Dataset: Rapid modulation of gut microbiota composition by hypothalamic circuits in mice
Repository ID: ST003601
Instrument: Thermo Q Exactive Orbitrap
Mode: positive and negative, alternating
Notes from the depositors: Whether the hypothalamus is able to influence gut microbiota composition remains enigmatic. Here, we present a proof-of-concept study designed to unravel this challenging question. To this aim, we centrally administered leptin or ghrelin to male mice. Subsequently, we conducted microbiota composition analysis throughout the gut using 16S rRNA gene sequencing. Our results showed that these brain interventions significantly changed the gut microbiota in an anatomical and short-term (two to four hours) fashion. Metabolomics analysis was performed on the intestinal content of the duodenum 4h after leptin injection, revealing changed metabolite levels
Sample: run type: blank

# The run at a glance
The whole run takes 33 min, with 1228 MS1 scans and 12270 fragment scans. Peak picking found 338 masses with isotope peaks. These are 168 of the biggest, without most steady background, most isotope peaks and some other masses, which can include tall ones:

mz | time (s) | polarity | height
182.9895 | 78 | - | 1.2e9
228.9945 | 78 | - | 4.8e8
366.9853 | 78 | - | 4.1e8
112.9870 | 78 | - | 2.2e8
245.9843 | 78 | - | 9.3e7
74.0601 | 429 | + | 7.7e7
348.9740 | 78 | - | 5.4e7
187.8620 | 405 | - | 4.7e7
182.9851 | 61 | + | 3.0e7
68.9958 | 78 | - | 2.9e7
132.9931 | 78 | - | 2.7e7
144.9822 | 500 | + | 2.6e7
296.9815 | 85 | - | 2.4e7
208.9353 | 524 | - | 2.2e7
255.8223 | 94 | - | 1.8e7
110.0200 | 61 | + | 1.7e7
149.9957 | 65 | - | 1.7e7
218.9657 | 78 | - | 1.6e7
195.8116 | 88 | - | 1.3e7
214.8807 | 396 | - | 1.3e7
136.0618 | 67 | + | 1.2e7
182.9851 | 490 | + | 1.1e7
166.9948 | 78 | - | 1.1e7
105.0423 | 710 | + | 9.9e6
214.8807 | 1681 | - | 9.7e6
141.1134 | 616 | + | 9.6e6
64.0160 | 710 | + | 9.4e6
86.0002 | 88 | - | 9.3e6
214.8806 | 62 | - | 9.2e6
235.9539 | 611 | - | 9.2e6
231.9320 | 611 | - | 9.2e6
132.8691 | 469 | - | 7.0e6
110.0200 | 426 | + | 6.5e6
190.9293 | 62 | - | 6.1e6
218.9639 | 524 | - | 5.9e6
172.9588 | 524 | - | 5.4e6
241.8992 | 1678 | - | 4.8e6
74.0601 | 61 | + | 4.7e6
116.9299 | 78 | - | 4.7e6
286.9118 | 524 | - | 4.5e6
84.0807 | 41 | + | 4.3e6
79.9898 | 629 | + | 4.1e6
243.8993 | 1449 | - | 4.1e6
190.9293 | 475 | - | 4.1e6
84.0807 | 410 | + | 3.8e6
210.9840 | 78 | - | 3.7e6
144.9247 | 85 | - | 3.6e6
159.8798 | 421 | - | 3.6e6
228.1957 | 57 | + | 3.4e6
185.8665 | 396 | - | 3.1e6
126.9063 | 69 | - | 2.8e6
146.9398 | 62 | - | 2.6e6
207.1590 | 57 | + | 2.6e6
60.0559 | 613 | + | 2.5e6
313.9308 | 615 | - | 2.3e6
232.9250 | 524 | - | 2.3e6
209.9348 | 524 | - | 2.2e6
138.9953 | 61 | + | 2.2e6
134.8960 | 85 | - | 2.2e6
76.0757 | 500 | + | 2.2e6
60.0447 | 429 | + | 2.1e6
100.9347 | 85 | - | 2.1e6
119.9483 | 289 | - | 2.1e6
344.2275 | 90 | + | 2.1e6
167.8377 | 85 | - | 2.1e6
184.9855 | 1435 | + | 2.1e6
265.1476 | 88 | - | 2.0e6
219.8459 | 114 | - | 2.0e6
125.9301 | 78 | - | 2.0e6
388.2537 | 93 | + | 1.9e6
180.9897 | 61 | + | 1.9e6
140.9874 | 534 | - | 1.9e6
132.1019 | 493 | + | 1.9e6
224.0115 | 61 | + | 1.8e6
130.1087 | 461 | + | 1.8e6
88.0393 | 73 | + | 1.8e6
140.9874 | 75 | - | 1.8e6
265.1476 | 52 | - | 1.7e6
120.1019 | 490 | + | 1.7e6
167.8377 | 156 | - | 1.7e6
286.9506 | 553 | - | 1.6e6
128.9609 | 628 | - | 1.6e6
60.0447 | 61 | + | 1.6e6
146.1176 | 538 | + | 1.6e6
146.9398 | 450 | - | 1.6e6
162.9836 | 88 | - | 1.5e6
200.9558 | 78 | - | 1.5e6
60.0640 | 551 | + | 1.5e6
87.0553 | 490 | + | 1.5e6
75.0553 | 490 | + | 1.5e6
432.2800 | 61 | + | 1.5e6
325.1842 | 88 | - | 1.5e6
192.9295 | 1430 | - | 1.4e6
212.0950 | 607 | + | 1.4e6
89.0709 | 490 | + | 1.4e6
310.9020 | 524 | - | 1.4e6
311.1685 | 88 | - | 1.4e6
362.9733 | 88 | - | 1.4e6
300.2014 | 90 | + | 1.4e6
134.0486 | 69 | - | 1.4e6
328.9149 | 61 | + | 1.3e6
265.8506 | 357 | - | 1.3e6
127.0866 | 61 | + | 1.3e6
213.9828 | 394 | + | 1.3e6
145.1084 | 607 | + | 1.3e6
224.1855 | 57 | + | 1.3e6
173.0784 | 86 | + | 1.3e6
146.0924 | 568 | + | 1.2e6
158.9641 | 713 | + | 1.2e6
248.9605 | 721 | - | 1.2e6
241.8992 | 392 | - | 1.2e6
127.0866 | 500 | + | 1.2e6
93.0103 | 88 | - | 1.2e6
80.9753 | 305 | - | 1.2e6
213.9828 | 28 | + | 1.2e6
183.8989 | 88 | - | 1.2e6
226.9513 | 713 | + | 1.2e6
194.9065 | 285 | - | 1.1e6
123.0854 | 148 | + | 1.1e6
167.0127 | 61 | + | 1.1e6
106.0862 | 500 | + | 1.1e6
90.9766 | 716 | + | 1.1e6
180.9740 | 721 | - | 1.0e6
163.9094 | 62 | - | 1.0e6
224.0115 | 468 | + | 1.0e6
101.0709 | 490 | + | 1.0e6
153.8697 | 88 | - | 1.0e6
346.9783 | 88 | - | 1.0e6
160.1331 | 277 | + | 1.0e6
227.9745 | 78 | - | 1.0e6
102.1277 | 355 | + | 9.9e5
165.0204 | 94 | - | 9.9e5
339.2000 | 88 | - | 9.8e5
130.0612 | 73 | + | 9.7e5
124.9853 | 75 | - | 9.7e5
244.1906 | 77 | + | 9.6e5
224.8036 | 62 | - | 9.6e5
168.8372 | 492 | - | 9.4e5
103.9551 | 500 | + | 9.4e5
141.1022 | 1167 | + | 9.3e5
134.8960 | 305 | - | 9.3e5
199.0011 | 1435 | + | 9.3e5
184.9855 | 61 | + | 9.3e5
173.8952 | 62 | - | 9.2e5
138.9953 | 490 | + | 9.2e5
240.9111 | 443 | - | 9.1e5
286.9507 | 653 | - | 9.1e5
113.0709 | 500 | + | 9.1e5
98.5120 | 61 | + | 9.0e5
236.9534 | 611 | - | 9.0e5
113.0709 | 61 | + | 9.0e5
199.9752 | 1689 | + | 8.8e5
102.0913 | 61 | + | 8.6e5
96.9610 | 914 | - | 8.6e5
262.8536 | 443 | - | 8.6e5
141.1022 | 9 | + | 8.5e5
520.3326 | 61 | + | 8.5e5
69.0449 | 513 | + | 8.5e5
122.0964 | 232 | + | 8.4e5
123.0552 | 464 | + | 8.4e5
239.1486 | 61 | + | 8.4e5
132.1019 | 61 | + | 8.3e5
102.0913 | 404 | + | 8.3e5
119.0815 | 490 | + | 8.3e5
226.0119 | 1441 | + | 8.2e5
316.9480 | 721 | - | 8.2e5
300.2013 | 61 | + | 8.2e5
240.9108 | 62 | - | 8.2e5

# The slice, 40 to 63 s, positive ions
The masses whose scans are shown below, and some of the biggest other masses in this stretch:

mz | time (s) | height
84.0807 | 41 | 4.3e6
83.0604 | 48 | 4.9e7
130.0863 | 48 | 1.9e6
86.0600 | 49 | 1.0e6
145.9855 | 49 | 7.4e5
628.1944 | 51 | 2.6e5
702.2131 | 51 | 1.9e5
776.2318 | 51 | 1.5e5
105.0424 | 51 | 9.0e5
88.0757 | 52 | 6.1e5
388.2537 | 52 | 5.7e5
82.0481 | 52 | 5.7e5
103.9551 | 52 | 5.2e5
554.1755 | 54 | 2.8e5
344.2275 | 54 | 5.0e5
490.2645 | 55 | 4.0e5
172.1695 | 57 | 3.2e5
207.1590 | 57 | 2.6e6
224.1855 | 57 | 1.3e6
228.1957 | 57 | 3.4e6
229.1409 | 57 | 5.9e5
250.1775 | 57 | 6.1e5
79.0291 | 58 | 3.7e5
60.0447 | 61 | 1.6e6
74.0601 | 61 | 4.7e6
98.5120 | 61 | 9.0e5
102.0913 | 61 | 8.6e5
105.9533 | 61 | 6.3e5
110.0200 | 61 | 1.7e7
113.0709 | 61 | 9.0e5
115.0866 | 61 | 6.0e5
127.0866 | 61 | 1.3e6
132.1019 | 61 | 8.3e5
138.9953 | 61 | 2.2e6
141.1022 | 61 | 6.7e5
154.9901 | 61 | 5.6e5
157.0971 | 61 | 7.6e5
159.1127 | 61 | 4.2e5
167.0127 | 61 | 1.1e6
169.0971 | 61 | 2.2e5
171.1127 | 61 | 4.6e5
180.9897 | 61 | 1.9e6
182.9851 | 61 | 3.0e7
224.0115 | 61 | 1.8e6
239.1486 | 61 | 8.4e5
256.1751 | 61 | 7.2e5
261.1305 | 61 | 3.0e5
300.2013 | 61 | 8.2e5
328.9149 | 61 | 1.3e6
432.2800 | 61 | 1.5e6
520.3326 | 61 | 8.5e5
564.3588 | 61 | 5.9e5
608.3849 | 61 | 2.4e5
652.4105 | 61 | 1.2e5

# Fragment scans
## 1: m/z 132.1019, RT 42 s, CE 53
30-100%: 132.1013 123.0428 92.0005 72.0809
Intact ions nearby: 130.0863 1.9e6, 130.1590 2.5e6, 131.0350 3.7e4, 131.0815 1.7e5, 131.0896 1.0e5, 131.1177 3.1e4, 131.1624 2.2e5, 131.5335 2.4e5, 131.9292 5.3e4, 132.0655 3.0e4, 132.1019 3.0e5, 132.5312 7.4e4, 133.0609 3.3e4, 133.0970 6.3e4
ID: Ion formula C6H14NO2+; adduct and structure open. Likely class: Carboxylic acids and derivatives.
Assigned peaks:
72.0809: C4H10N+
132.1013: precursor

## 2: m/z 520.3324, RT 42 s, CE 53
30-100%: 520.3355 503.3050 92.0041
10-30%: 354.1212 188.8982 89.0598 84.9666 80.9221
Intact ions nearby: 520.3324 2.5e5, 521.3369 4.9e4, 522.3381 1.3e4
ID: Best ion formula, uncertain: C22H50NO12+.

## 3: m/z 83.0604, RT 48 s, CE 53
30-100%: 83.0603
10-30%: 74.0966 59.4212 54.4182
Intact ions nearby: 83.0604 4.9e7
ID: Ion formula C4H7N2+; adduct and structure open. A better scan would help confirm this.

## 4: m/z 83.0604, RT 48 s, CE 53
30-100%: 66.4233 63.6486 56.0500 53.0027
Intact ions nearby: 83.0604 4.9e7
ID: Likely formula C4H6N2 ([M+H]+, ion C4H7N2+). Much of the strong signal is not assigned to this ion.

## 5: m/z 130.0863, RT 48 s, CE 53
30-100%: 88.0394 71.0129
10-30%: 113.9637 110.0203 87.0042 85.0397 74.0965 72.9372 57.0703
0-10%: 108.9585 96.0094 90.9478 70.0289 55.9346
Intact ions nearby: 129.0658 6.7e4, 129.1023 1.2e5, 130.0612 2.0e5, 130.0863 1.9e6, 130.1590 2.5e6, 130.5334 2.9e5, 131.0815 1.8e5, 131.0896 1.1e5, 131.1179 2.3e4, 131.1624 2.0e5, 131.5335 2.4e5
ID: Best ion formula, uncertain: C6H12NO2+. This spectrum alone may not be enough to confirm it. The spectrum may be mixed.
Assigned peaks:
57.0703: C4H9+
71.0129: C3H3O2+
74.0965: C4H12N+
88.0394: C3H6NO2+

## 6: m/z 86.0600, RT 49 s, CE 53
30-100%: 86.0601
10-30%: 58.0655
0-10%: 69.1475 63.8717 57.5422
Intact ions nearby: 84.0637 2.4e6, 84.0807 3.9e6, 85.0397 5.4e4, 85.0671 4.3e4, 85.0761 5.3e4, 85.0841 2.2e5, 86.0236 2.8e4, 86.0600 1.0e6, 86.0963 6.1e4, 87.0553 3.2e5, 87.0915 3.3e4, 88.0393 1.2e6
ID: Ion formula C4H8NO+; adduct and structure open. A better scan would help confirm this.
Ranked candidates for C4H7NO [M+H]+:
1,3-dimethylaziridin-2-one, CC1C(=O)N1C: 8%
3-ethylaziridin-2-one, CCC1NC1=O: 3%
not listed: 89%
Assigned peaks:
58.0655: C3H8N+
86.0601: precursor

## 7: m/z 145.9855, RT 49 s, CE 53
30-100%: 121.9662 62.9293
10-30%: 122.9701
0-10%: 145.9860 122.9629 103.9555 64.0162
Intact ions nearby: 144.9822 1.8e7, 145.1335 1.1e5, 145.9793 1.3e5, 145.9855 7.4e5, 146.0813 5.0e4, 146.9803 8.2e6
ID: Likely inorganic or metal-containing ion.

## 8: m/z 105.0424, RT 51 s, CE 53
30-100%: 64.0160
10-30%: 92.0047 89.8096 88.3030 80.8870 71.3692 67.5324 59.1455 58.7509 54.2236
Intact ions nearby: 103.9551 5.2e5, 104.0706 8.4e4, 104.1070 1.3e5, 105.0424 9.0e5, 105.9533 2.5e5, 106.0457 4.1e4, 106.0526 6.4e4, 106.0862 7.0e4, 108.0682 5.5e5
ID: Ion formula C4H6N2Na+; adduct and structure open. This ion alone may not settle the call. Much of the strong signal is not assigned to this ion.

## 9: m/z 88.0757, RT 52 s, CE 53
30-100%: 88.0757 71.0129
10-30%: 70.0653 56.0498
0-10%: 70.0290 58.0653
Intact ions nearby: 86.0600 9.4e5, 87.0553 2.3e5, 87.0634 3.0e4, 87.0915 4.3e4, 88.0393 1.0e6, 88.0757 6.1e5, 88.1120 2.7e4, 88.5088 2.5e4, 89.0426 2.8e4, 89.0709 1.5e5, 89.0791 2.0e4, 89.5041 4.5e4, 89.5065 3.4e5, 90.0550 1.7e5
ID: Likely formula C4H9NO ([M+H]+, ion C4H10NO+). The spectrum may be mixed.

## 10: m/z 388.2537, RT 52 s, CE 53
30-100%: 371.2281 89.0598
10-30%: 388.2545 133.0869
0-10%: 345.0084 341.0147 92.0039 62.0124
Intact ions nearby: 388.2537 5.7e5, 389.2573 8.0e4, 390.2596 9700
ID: Octaethylene glycol, OCCOCCOCCOCCOCCOCCOCCOCCO or a close isomer (C16H34O9, [M+NH4]+). Likely class: Organooxygen compounds.
Ranked candidates for C16H34O9 [M+NH4]+:
Octaethylene glycol, OCCOCCOCCOCCOCCOCCOCCOCCO: 45%
not listed: 55%
Assigned peaks:
89.0598: C4H9O2+
133.0869: C6H13O3+
371.2281: C16H35O9+
388.2545: precursor

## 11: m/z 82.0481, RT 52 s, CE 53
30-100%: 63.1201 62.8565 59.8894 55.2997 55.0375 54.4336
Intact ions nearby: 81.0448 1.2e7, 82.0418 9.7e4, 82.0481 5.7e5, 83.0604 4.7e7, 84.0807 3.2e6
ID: Ion formula C4H5N2+; adduct and structure open. What was isolated is the M+1 isotope of that ion.

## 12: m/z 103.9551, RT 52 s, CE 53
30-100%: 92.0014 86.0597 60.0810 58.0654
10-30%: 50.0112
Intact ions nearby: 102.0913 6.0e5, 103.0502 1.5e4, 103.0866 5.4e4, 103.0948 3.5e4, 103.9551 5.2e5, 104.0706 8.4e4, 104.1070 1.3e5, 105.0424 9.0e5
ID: No annotation.

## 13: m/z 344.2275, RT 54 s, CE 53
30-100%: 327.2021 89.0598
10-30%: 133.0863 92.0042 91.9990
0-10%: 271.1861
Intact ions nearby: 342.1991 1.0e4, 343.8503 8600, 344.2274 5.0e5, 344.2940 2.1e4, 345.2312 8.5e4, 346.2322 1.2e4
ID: Likely heptaethylene glycol, OCCOCCOCCOCCOCCOCCOCCO or a close isomer (C14H30O8, [M+NH4]+).
Ranked candidates for C14H30O8 [M+NH4]+:
heptaethylene glycol, OCCOCCOCCOCCOCCOCCOCCO: 45%
not listed: 55%
Assigned peaks:
89.0598: C4H9O2+
133.0863: C6H13O3+
327.2021: C14H31O8+

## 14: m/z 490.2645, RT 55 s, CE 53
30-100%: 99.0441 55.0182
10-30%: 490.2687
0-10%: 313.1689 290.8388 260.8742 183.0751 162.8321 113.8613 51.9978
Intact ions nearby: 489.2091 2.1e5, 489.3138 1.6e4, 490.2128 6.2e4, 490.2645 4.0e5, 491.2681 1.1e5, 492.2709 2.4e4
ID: No annotation.

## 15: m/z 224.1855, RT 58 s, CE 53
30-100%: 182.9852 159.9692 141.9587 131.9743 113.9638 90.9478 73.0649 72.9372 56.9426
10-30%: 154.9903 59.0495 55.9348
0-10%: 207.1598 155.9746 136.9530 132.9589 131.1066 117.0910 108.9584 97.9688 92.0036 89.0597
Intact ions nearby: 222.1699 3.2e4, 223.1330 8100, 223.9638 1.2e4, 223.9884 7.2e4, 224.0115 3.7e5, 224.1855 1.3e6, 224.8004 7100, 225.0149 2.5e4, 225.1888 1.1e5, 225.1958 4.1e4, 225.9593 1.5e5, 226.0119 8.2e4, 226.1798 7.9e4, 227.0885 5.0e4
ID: Best ion formula, uncertain: C10H26NO4+. Much of the strong signal is not assigned to this ion.

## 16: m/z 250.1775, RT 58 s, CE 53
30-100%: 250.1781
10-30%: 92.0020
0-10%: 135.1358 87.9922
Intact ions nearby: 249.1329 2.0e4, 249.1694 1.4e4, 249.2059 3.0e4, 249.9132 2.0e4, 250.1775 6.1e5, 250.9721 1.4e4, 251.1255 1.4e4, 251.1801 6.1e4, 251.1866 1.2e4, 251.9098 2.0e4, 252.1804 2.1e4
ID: Ion formula C13H25NNaO2+; adduct and structure open. This ion alone may not settle the call.

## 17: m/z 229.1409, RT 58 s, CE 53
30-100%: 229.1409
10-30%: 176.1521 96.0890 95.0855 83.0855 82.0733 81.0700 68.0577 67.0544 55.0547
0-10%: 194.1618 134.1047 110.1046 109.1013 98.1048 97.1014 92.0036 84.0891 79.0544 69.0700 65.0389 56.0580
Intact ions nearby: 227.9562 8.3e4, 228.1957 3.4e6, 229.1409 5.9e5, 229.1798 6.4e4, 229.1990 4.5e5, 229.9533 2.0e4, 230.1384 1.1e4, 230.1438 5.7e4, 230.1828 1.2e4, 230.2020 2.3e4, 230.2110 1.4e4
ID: Elutes with scan 15, and the two masses fit one molecule, C10H22O4, as [M+NH4]+ there and [M+Na]+ here. The ion is then C10H22NaO4+.
Assigned peaks:
55.0547: C4H7+
65.0389: C5H5+
67.0544: C5H7+
69.0700: C5H9+
79.0544: C6H7+
81.0700: C6H9+
83.0855: C6H11+
95.0855: C7H11+
97.1014: C7H13+
109.1013: C8H13+
229.1409: precursor

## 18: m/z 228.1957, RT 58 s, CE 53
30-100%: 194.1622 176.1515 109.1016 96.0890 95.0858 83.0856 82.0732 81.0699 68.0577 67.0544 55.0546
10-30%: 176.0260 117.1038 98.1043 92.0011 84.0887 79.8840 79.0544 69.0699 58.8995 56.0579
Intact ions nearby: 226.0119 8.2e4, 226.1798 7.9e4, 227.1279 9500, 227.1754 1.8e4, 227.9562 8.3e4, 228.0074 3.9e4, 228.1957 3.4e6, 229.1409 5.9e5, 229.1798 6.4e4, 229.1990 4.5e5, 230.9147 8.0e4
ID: Ion formula C13H26NO2+; adduct and structure open.
Assigned peaks:
55.0546: C4H7+
67.0544: C5H7+
69.0699: C5H9+
79.0544: C6H7+
81.0699: C6H9+
83.0856: C6H11+
95.0858: C7H11+
109.1016: C8H13+

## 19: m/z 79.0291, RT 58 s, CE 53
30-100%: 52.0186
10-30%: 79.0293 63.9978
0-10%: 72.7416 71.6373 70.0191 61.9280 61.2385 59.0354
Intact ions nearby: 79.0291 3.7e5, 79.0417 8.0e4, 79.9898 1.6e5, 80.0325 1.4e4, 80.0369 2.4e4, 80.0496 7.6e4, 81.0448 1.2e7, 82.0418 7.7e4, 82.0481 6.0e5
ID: Likely formula C4H2N2 ([M+H]+, ion C4H3N2+).
Assigned peaks:
52.0186: C3H2N+
79.0293: precursor

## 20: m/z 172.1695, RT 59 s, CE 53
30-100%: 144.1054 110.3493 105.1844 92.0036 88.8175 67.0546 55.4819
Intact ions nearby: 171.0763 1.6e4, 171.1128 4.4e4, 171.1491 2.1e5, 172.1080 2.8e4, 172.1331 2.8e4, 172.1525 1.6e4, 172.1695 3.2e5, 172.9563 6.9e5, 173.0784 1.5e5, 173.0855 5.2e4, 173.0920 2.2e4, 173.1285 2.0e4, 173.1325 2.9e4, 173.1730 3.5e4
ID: Ion formula C10H22NO+; adduct and structure open. Much of the strong signal is not assigned to this ion.

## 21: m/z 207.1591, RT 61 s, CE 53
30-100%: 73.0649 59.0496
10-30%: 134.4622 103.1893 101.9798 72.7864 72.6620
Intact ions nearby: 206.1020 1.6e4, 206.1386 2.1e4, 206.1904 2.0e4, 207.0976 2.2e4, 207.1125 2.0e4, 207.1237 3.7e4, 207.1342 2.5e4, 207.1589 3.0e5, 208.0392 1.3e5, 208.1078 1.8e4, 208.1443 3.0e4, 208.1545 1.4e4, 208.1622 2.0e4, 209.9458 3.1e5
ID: Appears at about the same time as scan 15, and together they fit one molecule, C10H22O4, as [M+NH4]+ there and [M+H]+ here. So this ion is probably C10H23O4+.
Ranked candidates for C10H22O4 [M+H]+:
COCC(C)OCC(C)OCC(C)O: 18%
2-[2-(2-methoxypropoxy)propoxy]propan-1-ol, COC(C)COC(C)COC(C)CO: 5%
not listed: 77%
Assigned peaks:
59.0496: C3H7O+
73.0649: C4H9O+

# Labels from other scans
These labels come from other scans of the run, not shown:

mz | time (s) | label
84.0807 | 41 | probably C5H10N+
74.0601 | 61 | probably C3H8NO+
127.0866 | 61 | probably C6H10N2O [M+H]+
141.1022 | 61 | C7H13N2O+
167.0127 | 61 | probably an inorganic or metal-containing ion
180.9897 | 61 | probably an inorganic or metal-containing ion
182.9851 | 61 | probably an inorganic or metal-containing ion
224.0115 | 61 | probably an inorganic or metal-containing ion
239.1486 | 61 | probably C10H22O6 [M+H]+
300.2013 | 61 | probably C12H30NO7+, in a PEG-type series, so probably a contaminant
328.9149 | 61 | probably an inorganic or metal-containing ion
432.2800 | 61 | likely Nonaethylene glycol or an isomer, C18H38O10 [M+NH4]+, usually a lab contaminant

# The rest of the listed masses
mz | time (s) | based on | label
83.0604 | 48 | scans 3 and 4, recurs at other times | probably C4H6N2 [M+H]+ (the spectrum may be mixed) (perhaps background, or a peak's tail)
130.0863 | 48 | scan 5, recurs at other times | tentatively C6H12NO2+ (the spectrum may be mixed) (perhaps background, or a peak's tail)
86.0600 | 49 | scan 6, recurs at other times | probably C4H8NO+ (perhaps background, or a peak's tail)
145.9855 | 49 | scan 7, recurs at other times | probably an inorganic or metal-containing ion (perhaps background, or a peak's tail)
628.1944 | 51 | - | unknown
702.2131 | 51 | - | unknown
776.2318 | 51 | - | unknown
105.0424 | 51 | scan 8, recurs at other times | probably C4H6N2Na+ (the spectrum may be mixed) (perhaps background, or a peak's tail)
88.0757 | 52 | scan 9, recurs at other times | probably C4H9NO [M+H]+ (the spectrum may be mixed) (perhaps background, or a peak's tail)
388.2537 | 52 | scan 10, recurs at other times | Octaethylene glycol or an isomer, C16H34O9 [M+NH4]+, usually a lab contaminant (perhaps background, or a peak's tail)
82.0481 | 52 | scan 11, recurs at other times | perhaps an isotope peak of C4H5N2+ (perhaps background, or a peak's tail)
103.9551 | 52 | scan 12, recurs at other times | unknown (perhaps background, or a peak's tail)
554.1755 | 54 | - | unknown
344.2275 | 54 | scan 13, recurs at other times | likely heptaethylene glycol or an isomer, C14H30O8 [M+NH4]+, usually a lab contaminant (perhaps background, or a peak's tail)
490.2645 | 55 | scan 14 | unknown
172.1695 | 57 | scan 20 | probably C10H22NO+ (the spectrum may be mixed)
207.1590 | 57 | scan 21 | C10H23O4+, which with 229.1409 and 224.1855 fits [M+H]+ of C10H22O4
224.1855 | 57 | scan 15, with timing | probably [M+NH4]+ of the molecule that gives 207.1590 (C10H22O4)
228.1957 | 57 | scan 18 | C13H26NO2+
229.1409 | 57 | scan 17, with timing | probably [M+Na]+ of the molecule that gives 207.1590 (C10H22O4)
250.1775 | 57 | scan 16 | probably C13H25NNaO2+
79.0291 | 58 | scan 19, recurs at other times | probably C4H2N2 [M+H]+ (perhaps background, or a peak's tail)
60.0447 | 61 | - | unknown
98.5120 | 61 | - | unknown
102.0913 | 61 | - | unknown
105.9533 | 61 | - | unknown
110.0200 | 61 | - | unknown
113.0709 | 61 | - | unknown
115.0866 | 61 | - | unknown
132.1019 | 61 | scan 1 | C6H14NO2+
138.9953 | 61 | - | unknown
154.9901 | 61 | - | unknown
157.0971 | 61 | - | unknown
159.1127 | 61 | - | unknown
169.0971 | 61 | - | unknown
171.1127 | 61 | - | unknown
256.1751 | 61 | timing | probably [M+NH4]+ of the molecule that gives 239.1486 (C10H22O6)
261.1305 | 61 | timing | probably [M+Na]+ of the molecule that gives 239.1486 (C10H22O6)
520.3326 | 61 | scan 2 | tentatively C22H50NO12+, in a PEG-type series, so probably a contaminant
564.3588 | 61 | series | likely an ethoxylated polymer, one of a series 44.026 Da apart in neutral mass
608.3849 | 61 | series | likely an ethoxylated polymer, one of a series 44.026 Da apart in neutral mass
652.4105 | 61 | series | likely an ethoxylated polymer, one of a series 44.026 Da apart in neutral mass

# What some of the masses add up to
- At 57 s, 3 masses probably come from one molecule, C10H22O4: 207.1590 [M+H]+, 229.1409 [M+Na]+ and 224.1855 [M+NH4]+.
- At 61 s, 3 masses probably come from one molecule, C10H22O6: 239.1486 [M+H]+, 261.1305 [M+Na]+ and 256.1751 [M+NH4]+.